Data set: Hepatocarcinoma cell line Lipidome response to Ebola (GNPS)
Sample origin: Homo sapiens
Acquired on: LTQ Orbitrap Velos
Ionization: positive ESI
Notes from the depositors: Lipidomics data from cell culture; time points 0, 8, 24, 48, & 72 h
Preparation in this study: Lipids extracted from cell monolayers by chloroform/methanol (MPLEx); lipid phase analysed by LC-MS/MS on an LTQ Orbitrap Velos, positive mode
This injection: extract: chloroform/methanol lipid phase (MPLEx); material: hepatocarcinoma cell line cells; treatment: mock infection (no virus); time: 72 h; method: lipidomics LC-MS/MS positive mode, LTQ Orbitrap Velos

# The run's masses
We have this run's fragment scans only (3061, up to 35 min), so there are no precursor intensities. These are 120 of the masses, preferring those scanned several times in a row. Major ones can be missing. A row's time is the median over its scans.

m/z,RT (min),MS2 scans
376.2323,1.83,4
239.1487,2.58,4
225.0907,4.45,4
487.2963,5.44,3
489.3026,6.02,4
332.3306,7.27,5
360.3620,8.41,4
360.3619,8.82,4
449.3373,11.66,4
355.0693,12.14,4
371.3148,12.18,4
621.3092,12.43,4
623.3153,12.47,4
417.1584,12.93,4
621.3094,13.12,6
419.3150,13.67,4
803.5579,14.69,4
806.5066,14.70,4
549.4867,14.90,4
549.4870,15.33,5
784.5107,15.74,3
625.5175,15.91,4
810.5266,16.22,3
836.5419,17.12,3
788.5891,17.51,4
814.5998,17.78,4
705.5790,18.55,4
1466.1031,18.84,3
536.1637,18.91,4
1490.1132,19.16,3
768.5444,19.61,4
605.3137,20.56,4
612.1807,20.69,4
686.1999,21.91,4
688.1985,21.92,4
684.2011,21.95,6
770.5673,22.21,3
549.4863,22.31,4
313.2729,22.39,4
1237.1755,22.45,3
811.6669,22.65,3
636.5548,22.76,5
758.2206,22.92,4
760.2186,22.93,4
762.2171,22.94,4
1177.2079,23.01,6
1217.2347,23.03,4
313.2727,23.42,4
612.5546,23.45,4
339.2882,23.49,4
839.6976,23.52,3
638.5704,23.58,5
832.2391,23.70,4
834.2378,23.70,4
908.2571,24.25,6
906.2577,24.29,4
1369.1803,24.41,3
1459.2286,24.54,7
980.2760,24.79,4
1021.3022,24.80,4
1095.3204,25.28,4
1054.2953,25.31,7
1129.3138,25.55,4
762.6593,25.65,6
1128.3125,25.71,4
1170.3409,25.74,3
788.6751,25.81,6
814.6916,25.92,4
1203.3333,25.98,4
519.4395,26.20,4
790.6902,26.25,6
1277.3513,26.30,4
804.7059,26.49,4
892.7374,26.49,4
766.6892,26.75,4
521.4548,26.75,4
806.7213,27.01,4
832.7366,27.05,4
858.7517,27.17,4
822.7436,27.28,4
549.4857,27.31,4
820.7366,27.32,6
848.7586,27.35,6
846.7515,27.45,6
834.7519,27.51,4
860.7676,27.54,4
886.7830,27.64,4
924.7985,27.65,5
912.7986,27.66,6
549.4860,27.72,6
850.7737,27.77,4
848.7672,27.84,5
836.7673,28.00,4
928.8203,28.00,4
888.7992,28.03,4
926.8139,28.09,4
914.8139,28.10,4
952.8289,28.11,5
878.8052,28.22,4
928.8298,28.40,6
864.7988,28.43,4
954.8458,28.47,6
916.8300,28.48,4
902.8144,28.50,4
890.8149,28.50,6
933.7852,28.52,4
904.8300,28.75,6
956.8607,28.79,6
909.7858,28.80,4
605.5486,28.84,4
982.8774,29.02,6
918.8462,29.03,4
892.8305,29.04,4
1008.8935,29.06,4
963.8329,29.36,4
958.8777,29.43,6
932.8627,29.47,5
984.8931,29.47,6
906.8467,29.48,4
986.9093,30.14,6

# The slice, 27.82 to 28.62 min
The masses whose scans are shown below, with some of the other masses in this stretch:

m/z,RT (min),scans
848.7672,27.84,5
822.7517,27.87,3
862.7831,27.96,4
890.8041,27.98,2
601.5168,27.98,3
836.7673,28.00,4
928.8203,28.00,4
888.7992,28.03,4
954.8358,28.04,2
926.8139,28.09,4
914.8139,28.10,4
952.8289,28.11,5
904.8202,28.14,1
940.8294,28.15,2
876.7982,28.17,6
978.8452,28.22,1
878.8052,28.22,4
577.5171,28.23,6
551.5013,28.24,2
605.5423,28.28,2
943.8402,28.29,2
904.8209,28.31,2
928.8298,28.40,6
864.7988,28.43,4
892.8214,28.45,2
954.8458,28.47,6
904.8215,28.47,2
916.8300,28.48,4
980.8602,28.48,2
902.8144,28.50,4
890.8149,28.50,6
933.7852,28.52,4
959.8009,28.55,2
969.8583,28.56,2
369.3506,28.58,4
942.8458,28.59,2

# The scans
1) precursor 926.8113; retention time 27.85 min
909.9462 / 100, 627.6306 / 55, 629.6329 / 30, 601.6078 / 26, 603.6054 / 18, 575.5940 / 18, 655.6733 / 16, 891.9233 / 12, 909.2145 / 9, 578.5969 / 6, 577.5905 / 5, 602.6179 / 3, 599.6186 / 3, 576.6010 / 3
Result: Composition C59H108NO6+; not identified further. A better scan would help confirm this.

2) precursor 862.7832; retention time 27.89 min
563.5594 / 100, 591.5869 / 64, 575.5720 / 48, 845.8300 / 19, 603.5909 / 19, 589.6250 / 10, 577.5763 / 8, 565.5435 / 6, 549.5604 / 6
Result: Ion formula probably C54H104NO6+. A better scan would help confirm this.

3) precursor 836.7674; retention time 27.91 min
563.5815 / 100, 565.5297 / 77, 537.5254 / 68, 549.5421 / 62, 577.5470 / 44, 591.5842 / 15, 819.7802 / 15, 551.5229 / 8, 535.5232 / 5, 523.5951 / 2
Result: Ion formula probably C52H102NO6+.

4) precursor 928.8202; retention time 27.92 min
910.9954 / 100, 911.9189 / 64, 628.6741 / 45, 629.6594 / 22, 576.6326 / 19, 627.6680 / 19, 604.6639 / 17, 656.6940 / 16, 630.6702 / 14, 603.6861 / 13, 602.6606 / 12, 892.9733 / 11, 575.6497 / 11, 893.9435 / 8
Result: Ion formula probably C59H108NO6+. What was isolated is the M+2 isotope of that ion.

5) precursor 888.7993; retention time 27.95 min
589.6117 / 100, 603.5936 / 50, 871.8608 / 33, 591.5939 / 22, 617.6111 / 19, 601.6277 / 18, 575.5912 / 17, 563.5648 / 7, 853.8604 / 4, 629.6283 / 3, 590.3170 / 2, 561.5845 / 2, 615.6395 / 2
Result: Ion formula probably C56H106NO6+. A better scan would help confirm this.

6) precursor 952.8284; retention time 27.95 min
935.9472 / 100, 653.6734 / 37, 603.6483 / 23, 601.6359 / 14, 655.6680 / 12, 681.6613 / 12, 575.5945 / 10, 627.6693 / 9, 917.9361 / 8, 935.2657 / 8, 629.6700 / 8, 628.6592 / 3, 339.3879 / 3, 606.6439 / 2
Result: Ion formula probably C61H110NO6+. Much of the strong signal is not assigned to this ion.

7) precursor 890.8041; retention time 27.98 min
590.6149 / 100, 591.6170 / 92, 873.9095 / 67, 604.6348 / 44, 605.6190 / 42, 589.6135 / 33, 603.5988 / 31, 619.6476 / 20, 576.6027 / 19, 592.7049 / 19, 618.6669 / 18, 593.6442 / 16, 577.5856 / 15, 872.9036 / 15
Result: Ion formula probably C56H106NO6+. What was isolated is the M+2 isotope of that ion.

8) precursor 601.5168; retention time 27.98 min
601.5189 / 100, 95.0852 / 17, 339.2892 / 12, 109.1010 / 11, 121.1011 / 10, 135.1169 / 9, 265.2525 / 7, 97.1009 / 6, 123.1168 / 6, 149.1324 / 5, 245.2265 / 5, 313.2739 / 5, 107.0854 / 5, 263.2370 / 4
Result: Ion formula probably C39H69O4+.
Peaks:
95.0852 C7H11+
97.1009 C7H13+
107.0854 C8H11+
109.1010 C8H13+
121.1011 C9H13+
123.1168 C9H15+
135.1169 C10H15+
149.1324 C11H17+
245.2265 C18H29+
263.2370 C18H31O+
265.2525 C18H33O+
313.2739 C19H37O3+
339.2892 C21H39O3+
601.5189 C39H69O4+ (precursor)

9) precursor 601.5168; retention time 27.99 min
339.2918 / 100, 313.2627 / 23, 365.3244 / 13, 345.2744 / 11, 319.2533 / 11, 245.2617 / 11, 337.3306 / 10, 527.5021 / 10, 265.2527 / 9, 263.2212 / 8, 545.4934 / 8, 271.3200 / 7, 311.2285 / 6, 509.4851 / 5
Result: Ion formula probably C39H69O4+.

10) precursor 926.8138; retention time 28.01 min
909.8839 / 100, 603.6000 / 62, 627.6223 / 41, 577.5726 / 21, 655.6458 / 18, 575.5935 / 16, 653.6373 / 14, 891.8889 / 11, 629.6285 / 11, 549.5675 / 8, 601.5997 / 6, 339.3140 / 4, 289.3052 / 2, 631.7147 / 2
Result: Ion formula probably C59H108NO6+. A better scan would help confirm this.

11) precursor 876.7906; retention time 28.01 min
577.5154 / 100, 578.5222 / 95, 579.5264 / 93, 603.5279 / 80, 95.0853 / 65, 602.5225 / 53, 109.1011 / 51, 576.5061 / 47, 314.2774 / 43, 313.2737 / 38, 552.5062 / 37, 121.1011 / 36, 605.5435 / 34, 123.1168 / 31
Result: Ion formula probably C55H104NO6+. What was isolated is the M+2 isotope of that ion.

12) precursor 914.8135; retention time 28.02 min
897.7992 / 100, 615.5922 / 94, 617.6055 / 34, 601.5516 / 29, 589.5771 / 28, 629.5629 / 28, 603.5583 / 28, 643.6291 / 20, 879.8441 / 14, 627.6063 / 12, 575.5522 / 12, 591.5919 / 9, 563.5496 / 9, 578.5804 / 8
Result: Ion formula probably C58H108NO6+.

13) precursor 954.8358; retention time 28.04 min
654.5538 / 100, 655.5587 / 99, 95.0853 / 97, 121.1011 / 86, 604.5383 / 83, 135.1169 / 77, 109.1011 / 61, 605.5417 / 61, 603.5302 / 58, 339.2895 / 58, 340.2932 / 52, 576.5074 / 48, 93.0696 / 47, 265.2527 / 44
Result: Composition C61H110NO6+; not identified further. What was isolated is the M+2 isotope of that ion.

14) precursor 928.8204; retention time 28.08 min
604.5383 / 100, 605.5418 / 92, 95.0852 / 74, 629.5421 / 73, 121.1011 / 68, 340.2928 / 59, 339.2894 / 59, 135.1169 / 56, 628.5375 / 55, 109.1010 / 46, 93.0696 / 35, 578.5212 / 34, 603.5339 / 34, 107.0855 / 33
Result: Ion formula probably C59H108NO6+. What was isolated is the M+2 isotope of that ion.

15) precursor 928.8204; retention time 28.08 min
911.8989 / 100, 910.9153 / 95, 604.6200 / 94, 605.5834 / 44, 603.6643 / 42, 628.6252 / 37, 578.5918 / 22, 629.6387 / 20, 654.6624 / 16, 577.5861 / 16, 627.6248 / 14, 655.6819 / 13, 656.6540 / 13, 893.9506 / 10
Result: Composition C59H108NO6+; not identified further. What was isolated is the M+2 isotope of that ion.

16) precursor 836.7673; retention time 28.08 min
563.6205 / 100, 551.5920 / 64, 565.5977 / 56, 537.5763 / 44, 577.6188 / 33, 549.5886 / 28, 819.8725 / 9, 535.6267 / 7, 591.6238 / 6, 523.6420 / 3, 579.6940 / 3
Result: Ion formula probably C52H102NO6+. A better scan would help confirm this.

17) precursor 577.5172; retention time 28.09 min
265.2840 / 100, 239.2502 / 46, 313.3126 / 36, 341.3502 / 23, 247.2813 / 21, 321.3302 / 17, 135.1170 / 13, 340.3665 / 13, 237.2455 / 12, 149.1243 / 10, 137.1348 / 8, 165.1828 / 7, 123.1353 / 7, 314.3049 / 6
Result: Composition C37H69O4+; not identified further. A better scan would help confirm this.

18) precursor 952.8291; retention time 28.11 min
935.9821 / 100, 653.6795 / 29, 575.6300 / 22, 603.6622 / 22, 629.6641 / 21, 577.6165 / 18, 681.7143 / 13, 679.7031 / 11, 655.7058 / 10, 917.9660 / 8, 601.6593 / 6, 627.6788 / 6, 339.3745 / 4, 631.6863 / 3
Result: Ion formula probably C61H110NO6+.

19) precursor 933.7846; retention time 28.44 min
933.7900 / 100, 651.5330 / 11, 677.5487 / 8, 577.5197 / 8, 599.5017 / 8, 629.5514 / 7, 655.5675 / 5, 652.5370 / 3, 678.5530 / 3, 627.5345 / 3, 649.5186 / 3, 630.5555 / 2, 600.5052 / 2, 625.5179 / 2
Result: Ion C59H106NaO6+, likely [M+Na]+ of C59H106O6; structure open. Class: Glycerolipids.
Peaks:
577.5197 C37H69O4+
629.5514 C41H73O4+
649.5186 C41H70NaO4+
655.5675 C43H75O4+
677.5487 C43H74NaO4+
933.7900 C59H106NaO6+ (precursor)

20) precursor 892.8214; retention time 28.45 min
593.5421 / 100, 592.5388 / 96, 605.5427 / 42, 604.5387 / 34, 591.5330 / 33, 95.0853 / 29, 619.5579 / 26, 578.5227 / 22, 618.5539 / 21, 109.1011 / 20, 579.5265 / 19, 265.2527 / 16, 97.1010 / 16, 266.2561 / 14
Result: Ion formula probably C56H108NO6+. What was isolated is the M+2 isotope of that ion.

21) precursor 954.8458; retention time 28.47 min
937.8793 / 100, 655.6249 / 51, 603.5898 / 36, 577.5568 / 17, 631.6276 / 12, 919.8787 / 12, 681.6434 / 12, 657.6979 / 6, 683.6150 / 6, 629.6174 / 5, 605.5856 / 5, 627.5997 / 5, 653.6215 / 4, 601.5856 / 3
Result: Ion formula probably C61H112NO6+. A better scan would help confirm this.

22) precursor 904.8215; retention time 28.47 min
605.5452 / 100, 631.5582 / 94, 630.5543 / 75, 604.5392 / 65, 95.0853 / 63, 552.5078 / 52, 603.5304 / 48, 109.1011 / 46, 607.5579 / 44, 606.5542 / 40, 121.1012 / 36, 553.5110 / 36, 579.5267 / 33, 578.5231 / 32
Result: Composition C57H108NO6+; not identified further. What was isolated is the M+2 isotope of that ion.

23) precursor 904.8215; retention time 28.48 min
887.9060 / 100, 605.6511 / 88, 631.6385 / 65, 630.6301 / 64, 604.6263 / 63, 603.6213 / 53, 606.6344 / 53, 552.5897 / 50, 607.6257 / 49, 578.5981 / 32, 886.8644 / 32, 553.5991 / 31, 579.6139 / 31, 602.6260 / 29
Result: Ion formula probably C57H108NO6+. What was isolated is the M+2 isotope of that ion.

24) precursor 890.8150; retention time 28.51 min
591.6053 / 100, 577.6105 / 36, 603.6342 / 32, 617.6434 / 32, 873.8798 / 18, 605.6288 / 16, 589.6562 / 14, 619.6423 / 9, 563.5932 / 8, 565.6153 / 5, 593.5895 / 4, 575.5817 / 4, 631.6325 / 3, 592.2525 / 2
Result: Ion formula probably C56H108NO6+.

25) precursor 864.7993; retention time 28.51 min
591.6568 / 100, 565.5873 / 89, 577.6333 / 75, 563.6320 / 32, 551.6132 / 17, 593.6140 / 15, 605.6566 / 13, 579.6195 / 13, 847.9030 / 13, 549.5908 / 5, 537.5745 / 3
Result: Ion formula probably C54H106NO6+.

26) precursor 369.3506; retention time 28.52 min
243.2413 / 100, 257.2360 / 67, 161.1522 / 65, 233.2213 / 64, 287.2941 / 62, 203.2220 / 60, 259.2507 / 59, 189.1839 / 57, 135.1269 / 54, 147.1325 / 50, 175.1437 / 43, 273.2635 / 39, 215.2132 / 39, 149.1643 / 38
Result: Composition C27H45+; not identified further. A better scan would help confirm this. Much of the strong signal is not assigned to this ion.

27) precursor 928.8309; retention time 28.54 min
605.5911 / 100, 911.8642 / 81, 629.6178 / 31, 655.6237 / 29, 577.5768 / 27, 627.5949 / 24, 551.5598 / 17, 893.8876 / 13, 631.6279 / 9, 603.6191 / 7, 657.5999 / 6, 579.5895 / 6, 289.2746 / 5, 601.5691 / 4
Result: Ion formula probably C59H110NO6+. Class: Glycerolipids.
Peaks:
289.2746 C17H37O3+
605.5911 C43H75N+•
627.5949 C42H77NO2+•
655.6237 C41H83O5+
657.5999 C40H81O6+

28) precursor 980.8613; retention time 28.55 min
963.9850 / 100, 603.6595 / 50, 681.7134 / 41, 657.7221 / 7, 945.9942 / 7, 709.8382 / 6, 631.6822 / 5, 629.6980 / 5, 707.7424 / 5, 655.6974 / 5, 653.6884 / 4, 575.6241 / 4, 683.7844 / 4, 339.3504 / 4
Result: Ion formula probably C63H114NO6+. Much of the strong signal is not assigned to this ion.

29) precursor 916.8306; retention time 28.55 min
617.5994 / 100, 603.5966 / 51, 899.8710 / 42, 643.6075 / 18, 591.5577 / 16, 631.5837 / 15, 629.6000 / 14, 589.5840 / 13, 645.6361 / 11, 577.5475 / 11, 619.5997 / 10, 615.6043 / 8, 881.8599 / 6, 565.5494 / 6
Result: Ion formula probably C58H110NO6+.

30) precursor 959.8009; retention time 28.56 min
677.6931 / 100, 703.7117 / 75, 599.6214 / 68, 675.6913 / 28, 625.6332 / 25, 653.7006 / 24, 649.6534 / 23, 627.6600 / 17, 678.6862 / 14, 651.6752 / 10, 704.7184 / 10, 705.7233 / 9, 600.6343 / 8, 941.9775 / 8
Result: Ion formula probably C61H108NaO6+.
Peaks:
703.7117 C51H91+

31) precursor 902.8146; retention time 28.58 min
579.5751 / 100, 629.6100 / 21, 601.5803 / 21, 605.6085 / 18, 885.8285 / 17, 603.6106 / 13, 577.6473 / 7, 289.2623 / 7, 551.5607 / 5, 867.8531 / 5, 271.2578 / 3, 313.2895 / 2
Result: Ion formula probably C57H108NO6+. A better scan would help confirm this.
Peaks:
579.5751 C41H73N+•
601.5803 C40H75NO2+•

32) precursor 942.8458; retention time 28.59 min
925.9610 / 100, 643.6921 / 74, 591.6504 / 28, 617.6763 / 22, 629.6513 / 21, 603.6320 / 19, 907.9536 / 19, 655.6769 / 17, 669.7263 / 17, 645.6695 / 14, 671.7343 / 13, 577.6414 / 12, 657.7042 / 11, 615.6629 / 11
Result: Ion formula probably C60H112NO6+.

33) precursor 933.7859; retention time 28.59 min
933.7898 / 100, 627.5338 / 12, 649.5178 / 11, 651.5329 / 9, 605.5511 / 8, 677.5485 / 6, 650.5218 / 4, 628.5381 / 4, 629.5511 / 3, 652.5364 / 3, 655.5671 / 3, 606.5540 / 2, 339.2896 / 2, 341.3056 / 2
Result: Ion formula probably C59H106NaO6+.
Peaks:
339.2896 C21H39O3+
341.3056 C21H41O3+
605.5511 C39H73O4+
629.5511 C41H73O4+
649.5178 C41H70NaO4+
655.5671 C43H75O4+
677.5485 C43H74NaO4+
933.7898 C59H106NaO6+ (precursor)

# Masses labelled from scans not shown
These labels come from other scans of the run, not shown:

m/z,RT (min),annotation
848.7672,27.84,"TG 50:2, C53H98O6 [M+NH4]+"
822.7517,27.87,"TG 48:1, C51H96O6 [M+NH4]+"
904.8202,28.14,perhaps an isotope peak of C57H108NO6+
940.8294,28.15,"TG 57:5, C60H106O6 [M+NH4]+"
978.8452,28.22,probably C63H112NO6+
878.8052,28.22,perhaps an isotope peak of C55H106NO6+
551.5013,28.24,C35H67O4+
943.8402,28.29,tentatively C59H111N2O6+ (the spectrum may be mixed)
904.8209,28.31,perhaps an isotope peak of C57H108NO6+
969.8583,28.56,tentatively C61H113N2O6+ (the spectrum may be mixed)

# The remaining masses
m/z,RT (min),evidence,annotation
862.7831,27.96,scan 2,tentatively C54H104NO6+
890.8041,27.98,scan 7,perhaps an isotope peak of C56H106NO6+
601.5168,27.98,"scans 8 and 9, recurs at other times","tentatively C39H69O4+ (perhaps background, or a peak's tail)"
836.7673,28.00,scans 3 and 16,tentatively C52H102NO6+
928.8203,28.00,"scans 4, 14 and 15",perhaps an isotope peak of C59H108NO6+
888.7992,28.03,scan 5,tentatively C56H106NO6+
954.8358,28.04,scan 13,perhaps an isotope peak of C61H110NO6+
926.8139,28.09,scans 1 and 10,probably C59H108NO6+
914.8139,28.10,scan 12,tentatively C58H108NO6+
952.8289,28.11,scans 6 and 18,tentatively C61H110NO6+ (the spectrum may be mixed)
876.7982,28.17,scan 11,perhaps an isotope peak of C55H104NO6+
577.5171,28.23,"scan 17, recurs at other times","probably C37H69O4+ (perhaps background, or a peak's tail)"
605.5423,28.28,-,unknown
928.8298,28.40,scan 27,tentatively C59H110NO6+
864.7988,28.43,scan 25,tentatively C54H106NO6+
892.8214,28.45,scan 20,perhaps an isotope peak of C56H108NO6+
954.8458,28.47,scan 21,tentatively C61H112NO6+
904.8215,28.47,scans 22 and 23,perhaps an isotope peak of C57H108NO6+
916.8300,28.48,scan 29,tentatively C58H110NO6+
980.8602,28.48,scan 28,tentatively C63H114NO6+ (the spectrum may be mixed)
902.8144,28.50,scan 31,tentatively C57H108NO6+
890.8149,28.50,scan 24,tentatively C56H108NO6+
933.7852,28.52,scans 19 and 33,probably C59H106O6 [M+Na]+
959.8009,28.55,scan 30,tentatively C61H108NaO6+
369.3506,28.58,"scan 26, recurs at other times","probably C27H45+ (the spectrum may be mixed) (perhaps background, or a peak's tail)"
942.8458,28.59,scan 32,tentatively C60H112NO6+